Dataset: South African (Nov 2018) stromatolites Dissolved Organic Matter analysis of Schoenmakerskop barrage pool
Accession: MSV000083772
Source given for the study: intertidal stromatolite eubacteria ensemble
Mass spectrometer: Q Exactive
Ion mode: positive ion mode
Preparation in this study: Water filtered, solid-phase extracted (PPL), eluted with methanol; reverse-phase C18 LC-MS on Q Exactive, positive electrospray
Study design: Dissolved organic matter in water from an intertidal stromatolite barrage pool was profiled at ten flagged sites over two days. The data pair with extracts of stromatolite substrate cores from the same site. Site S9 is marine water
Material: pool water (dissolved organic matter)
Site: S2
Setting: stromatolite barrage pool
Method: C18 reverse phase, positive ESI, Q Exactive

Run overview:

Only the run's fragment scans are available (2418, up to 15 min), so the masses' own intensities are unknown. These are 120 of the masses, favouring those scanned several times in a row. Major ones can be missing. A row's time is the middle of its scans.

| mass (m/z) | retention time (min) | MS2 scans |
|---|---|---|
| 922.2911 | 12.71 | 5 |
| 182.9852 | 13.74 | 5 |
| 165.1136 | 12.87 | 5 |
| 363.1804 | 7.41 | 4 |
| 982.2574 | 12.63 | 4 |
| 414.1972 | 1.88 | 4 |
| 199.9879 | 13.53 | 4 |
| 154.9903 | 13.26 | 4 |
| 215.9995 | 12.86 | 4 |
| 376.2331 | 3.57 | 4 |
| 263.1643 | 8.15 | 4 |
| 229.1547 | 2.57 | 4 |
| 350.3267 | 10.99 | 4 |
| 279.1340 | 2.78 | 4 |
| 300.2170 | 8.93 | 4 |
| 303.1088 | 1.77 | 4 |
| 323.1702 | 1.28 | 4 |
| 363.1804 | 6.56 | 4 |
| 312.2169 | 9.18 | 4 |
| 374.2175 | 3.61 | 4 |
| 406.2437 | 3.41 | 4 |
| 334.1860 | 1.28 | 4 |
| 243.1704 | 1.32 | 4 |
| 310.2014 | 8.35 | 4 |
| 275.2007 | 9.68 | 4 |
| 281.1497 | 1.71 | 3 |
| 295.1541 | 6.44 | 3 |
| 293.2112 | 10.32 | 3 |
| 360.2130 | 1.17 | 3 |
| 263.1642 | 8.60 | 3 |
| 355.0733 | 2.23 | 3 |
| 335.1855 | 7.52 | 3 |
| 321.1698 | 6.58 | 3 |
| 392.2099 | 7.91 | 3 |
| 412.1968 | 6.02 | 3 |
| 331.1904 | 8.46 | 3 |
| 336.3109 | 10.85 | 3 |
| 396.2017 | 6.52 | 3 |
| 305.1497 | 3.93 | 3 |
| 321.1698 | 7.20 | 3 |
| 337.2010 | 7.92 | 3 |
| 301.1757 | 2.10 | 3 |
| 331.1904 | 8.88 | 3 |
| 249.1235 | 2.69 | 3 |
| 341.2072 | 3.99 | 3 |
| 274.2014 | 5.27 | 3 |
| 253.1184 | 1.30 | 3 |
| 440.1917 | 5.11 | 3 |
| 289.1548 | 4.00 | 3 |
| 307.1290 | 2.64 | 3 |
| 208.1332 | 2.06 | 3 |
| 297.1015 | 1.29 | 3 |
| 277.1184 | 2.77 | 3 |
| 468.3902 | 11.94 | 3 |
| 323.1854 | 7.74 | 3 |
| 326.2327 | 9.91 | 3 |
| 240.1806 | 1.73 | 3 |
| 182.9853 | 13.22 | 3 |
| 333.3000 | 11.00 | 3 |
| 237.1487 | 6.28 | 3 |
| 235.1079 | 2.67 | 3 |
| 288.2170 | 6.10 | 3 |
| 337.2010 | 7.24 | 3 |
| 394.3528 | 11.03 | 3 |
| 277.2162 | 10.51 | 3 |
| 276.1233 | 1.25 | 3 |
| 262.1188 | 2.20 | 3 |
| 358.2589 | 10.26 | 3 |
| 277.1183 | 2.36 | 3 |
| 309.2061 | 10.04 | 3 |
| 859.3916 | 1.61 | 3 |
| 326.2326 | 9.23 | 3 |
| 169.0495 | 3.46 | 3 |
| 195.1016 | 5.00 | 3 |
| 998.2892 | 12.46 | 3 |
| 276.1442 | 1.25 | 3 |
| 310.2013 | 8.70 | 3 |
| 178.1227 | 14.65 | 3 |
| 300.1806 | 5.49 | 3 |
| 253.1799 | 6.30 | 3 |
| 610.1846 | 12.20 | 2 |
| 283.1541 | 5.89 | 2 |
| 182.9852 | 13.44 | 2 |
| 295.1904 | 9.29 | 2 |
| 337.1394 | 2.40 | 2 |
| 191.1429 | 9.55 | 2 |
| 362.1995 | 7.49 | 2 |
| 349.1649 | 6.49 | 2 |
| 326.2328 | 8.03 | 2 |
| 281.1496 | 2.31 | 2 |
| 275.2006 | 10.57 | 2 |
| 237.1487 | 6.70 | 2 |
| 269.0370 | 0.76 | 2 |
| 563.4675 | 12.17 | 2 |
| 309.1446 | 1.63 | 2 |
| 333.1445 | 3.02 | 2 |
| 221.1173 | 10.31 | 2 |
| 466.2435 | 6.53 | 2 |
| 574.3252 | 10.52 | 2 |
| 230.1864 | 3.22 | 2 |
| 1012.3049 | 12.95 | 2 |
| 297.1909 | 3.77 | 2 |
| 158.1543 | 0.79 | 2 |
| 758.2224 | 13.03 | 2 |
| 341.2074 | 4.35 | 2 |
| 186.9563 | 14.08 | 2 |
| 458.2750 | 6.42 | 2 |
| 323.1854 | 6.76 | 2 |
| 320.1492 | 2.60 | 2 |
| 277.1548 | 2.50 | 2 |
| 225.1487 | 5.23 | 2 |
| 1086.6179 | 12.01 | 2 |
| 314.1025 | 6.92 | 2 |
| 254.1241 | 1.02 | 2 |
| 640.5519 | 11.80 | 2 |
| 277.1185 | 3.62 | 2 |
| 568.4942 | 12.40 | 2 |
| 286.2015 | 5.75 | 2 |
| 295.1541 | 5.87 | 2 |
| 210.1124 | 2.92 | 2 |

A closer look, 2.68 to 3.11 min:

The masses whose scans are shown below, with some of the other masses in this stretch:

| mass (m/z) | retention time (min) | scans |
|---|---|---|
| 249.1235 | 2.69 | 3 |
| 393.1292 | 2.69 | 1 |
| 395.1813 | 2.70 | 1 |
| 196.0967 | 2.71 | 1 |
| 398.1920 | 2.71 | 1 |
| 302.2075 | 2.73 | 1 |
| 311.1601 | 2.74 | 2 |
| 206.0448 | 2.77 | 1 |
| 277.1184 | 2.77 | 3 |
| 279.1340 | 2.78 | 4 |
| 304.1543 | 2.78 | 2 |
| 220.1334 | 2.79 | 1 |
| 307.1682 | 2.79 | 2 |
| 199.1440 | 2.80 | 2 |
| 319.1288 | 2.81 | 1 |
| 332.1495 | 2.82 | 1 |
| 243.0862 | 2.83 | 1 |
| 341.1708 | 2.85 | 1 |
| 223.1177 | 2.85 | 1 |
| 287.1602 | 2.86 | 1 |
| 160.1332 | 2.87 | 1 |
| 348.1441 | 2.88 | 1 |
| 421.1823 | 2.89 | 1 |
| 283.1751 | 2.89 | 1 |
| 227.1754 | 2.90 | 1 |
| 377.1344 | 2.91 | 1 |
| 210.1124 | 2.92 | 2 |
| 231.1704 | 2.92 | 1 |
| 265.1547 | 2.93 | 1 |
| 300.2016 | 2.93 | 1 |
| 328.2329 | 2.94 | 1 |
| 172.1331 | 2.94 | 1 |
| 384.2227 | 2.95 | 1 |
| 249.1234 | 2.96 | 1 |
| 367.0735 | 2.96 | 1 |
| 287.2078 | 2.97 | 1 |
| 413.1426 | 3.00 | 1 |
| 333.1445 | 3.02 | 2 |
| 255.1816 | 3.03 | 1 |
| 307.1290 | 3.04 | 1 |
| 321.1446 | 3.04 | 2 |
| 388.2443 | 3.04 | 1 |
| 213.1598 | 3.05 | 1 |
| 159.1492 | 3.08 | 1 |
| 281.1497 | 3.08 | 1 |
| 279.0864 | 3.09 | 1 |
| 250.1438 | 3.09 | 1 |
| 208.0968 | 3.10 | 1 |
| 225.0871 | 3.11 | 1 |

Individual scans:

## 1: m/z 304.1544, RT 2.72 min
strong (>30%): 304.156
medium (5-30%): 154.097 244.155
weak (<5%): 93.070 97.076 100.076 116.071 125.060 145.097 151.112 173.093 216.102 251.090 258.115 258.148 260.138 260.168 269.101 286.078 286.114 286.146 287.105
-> Mass differences fit CH2O2 to 258.148. Low-mass fragments fit 154.097 C7H12N3O+, 151.112 C10H15O+, 145.097 C6H13N2O2+, 125.060 C7H9O2+, 116.071 C5H10NO2+, 100.076 C5H10NO+, 97.076 C5H9N2+, 93.070 C7H9+.

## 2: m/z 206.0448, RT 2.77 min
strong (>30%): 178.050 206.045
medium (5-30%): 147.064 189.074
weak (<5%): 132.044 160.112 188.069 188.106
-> [M+H]+ of C10H7NO4, probably xanthurenic acid, O=C(O)c1cc(O)c2cccc(O)c2n1. Confidence 0.73. Class: Quinolines and derivatives.
Assigned peaks: 178.050: C9H8NO3+; 206.045: precursor
Possible structures for C10H7NO4 [M+H]+ (probability): xanthurenic acid, O=C(O)c1cc(O)c2cccc(O)c2n1 73%; something else 27%

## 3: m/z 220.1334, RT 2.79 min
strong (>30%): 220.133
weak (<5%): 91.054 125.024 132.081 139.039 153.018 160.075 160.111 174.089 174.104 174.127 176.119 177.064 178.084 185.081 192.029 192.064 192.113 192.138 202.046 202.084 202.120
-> The ion is C13H18NO2+.

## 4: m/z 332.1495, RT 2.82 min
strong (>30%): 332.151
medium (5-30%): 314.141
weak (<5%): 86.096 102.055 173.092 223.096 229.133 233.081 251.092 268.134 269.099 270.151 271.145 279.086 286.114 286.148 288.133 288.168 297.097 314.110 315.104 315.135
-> Mass differences fit CH2O2 + H2O to 268.134. Low-mass fragments fit 173.092 C7H13N2O3+, 102.055 C4H8NO2+, 86.096 C5H12N+. Often a marker: 86.096 (leucine or isoleucine immonium); isomers are possible.

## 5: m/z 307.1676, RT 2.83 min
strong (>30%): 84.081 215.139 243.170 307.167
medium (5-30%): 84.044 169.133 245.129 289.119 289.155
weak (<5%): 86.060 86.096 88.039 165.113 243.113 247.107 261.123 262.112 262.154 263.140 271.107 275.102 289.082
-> Low-mass fragments fit 169.133 C9H17N2O+, 165.113 C8H13N4+, 88.039 C3H6NO2+, 86.096 C5H12N+, 86.060 C4H8NO+, 84.081 C5H10N+, 84.044 C4H6NO+. Often a marker: 84.081 (lysine or pipecolate immonium), 84.044 (glutamate or glutamine fragment); isomers are possible.

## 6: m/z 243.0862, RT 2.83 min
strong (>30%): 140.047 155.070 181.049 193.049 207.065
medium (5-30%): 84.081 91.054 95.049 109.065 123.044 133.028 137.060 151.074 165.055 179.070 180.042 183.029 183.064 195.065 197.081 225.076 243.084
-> Ion C11H15O6+; neutral C11H14O6, RDBE 5; structure open.
Assigned peaks: 91.054: C7H7+; 95.049: C6H7O+; 109.065: C7H9O+; 123.044: C7H7O2+; 133.028: C8H5O2+; 137.060: C8H9O2+; 140.047: C7H8O3+•; 151.074: C9H11O2+; 155.070: C8H11O3+; 165.055: C9H9O3+; 179.070: C10H11O3+; 180.042: C9H8O4+•; 181.049: C9H9O4+; 183.029: C8H7O5+; 183.064: C9H11O4+; 193.049: C10H9O4+; 195.065: C10H11O4+; 197.081: C10H13O4+; 207.065: C11H11O4+; 225.076: C11H13O5+; 243.084: precursor

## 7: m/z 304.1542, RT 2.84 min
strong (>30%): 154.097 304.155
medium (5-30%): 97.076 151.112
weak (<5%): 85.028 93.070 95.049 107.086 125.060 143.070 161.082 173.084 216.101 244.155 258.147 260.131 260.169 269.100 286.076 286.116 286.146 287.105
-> Low-mass fragments fit 154.097 C7H12N3O+, 151.112 C10H15O+, 143.070 C7H11O3+, 125.060 C7H9O2+, 97.076 C5H9N2+, 93.070 C7H9+, 85.028 C4H5O2+.

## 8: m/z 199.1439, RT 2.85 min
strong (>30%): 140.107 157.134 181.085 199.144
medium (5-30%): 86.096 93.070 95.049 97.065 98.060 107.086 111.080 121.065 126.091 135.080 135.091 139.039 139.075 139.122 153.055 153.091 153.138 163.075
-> C10H19N2O2+; most likely C10H18N2O2 as [M+H]+. No structure assigned. Confidence 0.80.
Assigned peaks: 86.096: C5H12N+; 93.070: C7H9+; 95.049: C6H7O+; 97.065: C6H9O+; 98.060: C5H8NO+; 107.086: C8H11+; 111.080: C7H11O+; 121.065: C8H9O+; 126.091: C7H12NO+; 135.080: C9H11O+; 135.091: C8H11N2+; 139.075: C8H11O2+; 139.122: C8H15N2+; 140.107: C8H14NO+; 153.091: C9H13O2+; 153.138: C9H17N2+; 157.134: C8H17N2O+; 199.144: precursor

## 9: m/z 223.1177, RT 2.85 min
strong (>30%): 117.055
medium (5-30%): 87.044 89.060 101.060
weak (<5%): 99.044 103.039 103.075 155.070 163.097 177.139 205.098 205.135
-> C9H19O6+; most likely C9H18O6 as [M+H]+. No structure assigned. Confidence 0.96.
Assigned peaks: 87.044: C4H7O2+; 89.060: C4H9O2+; 101.060: C5H9O2+; 117.055: C5H9O3+
Possible structures for C9H18O6 [M+H]+ (probability): methyl 2-[2-[2-(2-hydroxyethoxy)ethoxy]ethoxy]acetate, COC(=O)COCCOCCOCCO 22%; 2-[2-(2-hydroxyethoxy)ethoxy]ethyl 2-methoxyacetate, COCC(=O)OCCOCCOCCO 12%; something else 66%

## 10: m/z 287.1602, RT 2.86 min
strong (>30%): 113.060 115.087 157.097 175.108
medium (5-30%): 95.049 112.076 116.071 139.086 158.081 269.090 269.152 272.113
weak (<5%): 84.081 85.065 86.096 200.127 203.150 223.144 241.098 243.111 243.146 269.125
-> C13H23N2O5+; most likely C13H22N2O5 as [M+H]+. No structure assigned. Confidence 0.97. Class: Carboxylic acids and derivatives.
Assigned peaks: 86.096: C5H12N+; 95.049: C6H7O+; 112.076: C6H10NO+; 113.060: C6H9O2+; 115.087: C5H11N2O+; 116.071: C5H10NO2+; 139.086: C7H11N2O+; 157.097: C7H13N2O2+; 158.081: C7H12NO3+; 175.108: C7H15N2O3+
Possible structures for C13H22N2O5 [M+H]+ (probability): CC(=O)NC(CCCNC(=O)C=C(C)CCO)C(=O)O (in silico) 16%; CC(=O)CCCC(=O)NCCCC(NC(C)=O)C(=O)O (in silico) 3%; something else 81%

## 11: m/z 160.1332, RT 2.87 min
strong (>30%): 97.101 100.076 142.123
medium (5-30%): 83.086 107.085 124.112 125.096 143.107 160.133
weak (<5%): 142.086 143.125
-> The ion is C8H18NO2+. Confidence 1.00.
Assigned peaks: 83.086: C6H11+; 97.101: C7H13+; 100.076: C5H10NO+; 107.085: C8H11+; 124.112: C8H14N+; 125.096: C8H13O+; 142.123: C8H16NO+; 143.107: C8H15O2+; 160.133: precursor

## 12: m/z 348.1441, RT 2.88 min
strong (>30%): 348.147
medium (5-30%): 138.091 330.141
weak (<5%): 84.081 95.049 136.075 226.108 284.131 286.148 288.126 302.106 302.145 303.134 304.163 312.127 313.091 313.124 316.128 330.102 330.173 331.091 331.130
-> Low-mass fragments fit 138.091 C8H12NO+, 136.075 C8H10NO+, 95.049 C6H7O+, 84.081 C5H10N+. Often a marker: 136.075 (tyrosine immonium), 84.081 (lysine or pipecolate immonium); isomers are possible.

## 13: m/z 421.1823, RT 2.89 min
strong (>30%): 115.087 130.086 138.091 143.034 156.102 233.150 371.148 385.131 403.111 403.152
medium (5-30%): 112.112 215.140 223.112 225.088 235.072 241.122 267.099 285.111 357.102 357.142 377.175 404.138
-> Low-mass fragments fit 156.102 C8H14NO2+, 143.034 C6H7O4+, 138.091 C8H12NO+, 130.086 C6H12NO2+, 115.087 C5H11N2O+, 112.112 C7H14N+.

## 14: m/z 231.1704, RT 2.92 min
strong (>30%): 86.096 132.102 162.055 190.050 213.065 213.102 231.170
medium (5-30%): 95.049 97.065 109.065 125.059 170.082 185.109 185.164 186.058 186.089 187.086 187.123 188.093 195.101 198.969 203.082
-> The ion is C11H23N2O3+. A better scan would help confirm this.

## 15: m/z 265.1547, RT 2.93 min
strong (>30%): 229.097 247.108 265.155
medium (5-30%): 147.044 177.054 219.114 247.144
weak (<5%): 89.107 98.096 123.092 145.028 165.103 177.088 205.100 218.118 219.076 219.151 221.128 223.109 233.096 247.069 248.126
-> The ion is C14H21N2O3+. A better scan would help confirm this.

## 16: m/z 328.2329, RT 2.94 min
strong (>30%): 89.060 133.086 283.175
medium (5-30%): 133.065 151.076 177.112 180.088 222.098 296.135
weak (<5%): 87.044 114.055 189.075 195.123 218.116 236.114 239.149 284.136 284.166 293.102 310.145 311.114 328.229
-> Tentatively CCOCCOCCOCCOCCOCCOCCO (C14H30O7, [M+NH4]+). Confidence 0.60.
Assigned peaks: 89.060: C4H9O2+; 133.065: C9H9O+; 133.086: C6H13O3+; 151.076: C9H11O2+; 177.112: C8H17O4+; 195.123: C8H19O5+; 239.149: C10H23O6+; 283.175: C12H27O7+
Possible structures for C14H30O7 [M+NH4]+ (probability): CCOCCOCCOCCOCCOCCOCCO 60%; something else 40%

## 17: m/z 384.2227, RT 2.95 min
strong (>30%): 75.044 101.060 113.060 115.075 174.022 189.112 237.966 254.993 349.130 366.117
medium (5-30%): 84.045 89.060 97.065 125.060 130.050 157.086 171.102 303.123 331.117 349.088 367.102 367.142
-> Tentative composition C16H34NO9+. Confidence 0.63.
Assigned peaks: 75.044: C3H7O2+; 89.060: C4H9O2+; 97.065: C6H9O+; 101.060: C5H9O2+; 113.060: C6H9O2+; 115.075: C6H11O2+; 125.060: C7H9O2+; 157.086: C8H13O3+; 171.102: C9H15O3+; 189.112: C9H17O4+

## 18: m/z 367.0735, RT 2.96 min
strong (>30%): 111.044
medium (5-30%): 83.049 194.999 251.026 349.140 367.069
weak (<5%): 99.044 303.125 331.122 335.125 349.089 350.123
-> Ranked ion formulas (unconfirmed): C20H16O5P+ 0.52. Assuming C20H16O5P+: peaks explained: 111.044 C6H7O2+, 83.049 C5H7O+.

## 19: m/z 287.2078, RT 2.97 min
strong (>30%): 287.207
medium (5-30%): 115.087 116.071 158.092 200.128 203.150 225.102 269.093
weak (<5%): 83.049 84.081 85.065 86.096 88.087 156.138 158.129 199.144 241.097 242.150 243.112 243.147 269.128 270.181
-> C13H27N4O3+; most likely C13H26N4O3 as [M+H]+. No structure assigned. Confidence 0.87.
Assigned peaks: 83.049: C5H7O+; 84.081: C5H10N+; 85.065: C5H9O+; 86.096: C5H12N+; 88.087: C3H10N3+; 115.087: C5H11N2O+; 116.071: C5H10NO2+; 156.138: C9H18NO+; 158.092: C6H12N3O2+; 158.129: C7H16N3O+; 199.144: C10H19N2O2+; 200.128: C10H18NO3+; 203.150: C8H19N4O2+; 242.150: C11H20N3O3+; 270.181: C13H24N3O3+; 287.207: precursor

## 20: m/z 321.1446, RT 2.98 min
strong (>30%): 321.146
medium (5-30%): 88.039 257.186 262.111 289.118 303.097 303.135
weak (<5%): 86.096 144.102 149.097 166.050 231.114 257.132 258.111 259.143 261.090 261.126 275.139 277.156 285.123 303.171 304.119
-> Tentative composition C16H21N2O5+.

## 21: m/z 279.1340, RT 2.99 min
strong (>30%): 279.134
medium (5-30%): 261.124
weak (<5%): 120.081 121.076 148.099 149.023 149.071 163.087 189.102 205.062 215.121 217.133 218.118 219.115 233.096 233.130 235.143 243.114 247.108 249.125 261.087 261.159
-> C14H19N2O4+; most likely C14H18N2O4 as [M+H]+. No structure assigned. Confidence 0.80.
Assigned peaks: 120.081: C8H10N+; 121.076: C7H9N2+; 149.023: C8H5O3+; 149.071: C8H9N2O+; 163.087: C9H11N2O+; 189.102: C11H13N2O+; 217.133: C13H17N2O+; 218.118: C13H16NO2+; 235.143: C13H19N2O2+; 247.108: C13H15N2O3+; 261.124: C14H17N2O3+; 279.134: precursor

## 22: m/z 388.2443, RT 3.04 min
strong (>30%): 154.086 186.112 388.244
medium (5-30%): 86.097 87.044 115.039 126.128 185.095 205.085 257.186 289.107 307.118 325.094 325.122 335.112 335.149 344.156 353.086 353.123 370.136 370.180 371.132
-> Tentative composition C18H34N3O6+. Confidence 0.60.
Assigned peaks: 86.097: C5H12N+; 87.044: C4H7O2+; 115.039: C5H7O3+; 126.128: C8H16N+; 154.086: C8H12NO2+; 185.095: C13H13O+; 186.112: C9H16NO3+; 205.085: C12H13O3+; 257.186: C13H25N2O3+; 388.244: precursor

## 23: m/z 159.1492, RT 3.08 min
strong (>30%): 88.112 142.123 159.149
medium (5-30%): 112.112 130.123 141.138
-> C8H19N2O+; most likely C8H18N2O as [M+H]+. No structure assigned. Confidence 0.99.
Assigned peaks: 88.112: C5H14N+; 112.112: C7H14N+; 130.123: C7H16NO+; 141.138: C8H17N2+; 142.123: C8H16NO+; 159.149: precursor
Possible structures for C8H18N2O [M+H]+ (probability): 3-amino-N-pentylpropanamide, CCCCCNC(=O)CCN 22%; something else 78%

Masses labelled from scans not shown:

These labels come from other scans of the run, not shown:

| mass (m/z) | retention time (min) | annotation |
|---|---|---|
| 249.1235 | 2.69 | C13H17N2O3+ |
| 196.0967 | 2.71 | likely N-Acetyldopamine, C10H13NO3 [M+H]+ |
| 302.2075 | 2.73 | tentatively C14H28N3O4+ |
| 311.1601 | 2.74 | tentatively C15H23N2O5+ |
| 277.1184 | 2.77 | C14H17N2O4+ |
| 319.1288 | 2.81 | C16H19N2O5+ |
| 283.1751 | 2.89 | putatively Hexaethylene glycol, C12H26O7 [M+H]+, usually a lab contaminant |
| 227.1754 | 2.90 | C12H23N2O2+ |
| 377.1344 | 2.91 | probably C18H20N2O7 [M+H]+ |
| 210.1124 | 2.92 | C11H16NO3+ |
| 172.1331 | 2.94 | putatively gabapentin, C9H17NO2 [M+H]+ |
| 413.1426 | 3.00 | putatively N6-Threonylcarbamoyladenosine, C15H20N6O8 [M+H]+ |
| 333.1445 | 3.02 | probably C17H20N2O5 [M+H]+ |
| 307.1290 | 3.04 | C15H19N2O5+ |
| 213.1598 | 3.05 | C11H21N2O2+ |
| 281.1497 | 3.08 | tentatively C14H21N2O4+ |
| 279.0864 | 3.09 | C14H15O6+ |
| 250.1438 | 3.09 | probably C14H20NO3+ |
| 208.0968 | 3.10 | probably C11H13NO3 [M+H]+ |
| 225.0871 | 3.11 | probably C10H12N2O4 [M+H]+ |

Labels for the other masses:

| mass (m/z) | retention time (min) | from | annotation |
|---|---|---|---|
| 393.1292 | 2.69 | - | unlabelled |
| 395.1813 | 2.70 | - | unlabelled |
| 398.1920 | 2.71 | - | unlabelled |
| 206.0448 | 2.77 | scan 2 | likely xanthurenic acid, C10H7NO4 [M+H]+ |
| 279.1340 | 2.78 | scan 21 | probably C14H18N2O4 [M+H]+ |
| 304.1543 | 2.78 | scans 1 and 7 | unlabelled |
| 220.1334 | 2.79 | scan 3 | probably C13H18NO2+ |
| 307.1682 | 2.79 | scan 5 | unlabelled |
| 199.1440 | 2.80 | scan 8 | probably C10H18N2O2 [M+H]+ |
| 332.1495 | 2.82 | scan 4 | unlabelled |
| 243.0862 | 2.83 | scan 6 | C11H15O6+ |
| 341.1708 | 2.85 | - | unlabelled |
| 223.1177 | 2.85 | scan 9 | probably C9H18O6 [M+H]+ |
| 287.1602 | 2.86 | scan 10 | probably C13H22N2O5 [M+H]+ |
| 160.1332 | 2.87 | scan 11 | C8H18NO2+ |
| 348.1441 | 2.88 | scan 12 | unlabelled |
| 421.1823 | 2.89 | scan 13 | unlabelled |
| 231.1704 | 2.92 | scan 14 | probably C11H23N2O3+ |
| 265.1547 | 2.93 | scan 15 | probably C14H21N2O3+ |
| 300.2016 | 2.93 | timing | probably [M+NH4]+ of the molecule that gives 283.1751 (putatively Hexaethylene glycol), usually a lab contaminant |
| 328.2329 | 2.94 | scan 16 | tentatively CCOCCOCCOCCOCCOCCOCCO, C14H30O7 [M+NH4]+, usually a lab contaminant |
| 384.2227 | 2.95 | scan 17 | tentatively C16H34NO9+ |
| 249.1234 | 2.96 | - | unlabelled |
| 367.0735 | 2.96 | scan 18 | unlabelled |
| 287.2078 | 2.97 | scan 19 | probably C13H26N4O3 [M+H]+ |
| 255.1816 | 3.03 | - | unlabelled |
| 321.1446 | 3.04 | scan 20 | tentatively C16H21N2O5+ |
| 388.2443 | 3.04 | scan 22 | tentatively C18H34N3O6+ |
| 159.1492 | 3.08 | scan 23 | probably C8H18N2O [M+H]+ |

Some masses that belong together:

- At 2.89 min, 2 masses probably come from one molecule, putatively Hexaethylene glycol (C12H26O7), usually a lab contaminant: 283.1751 [M+H]+ and 300.2016 [M+NH4]+.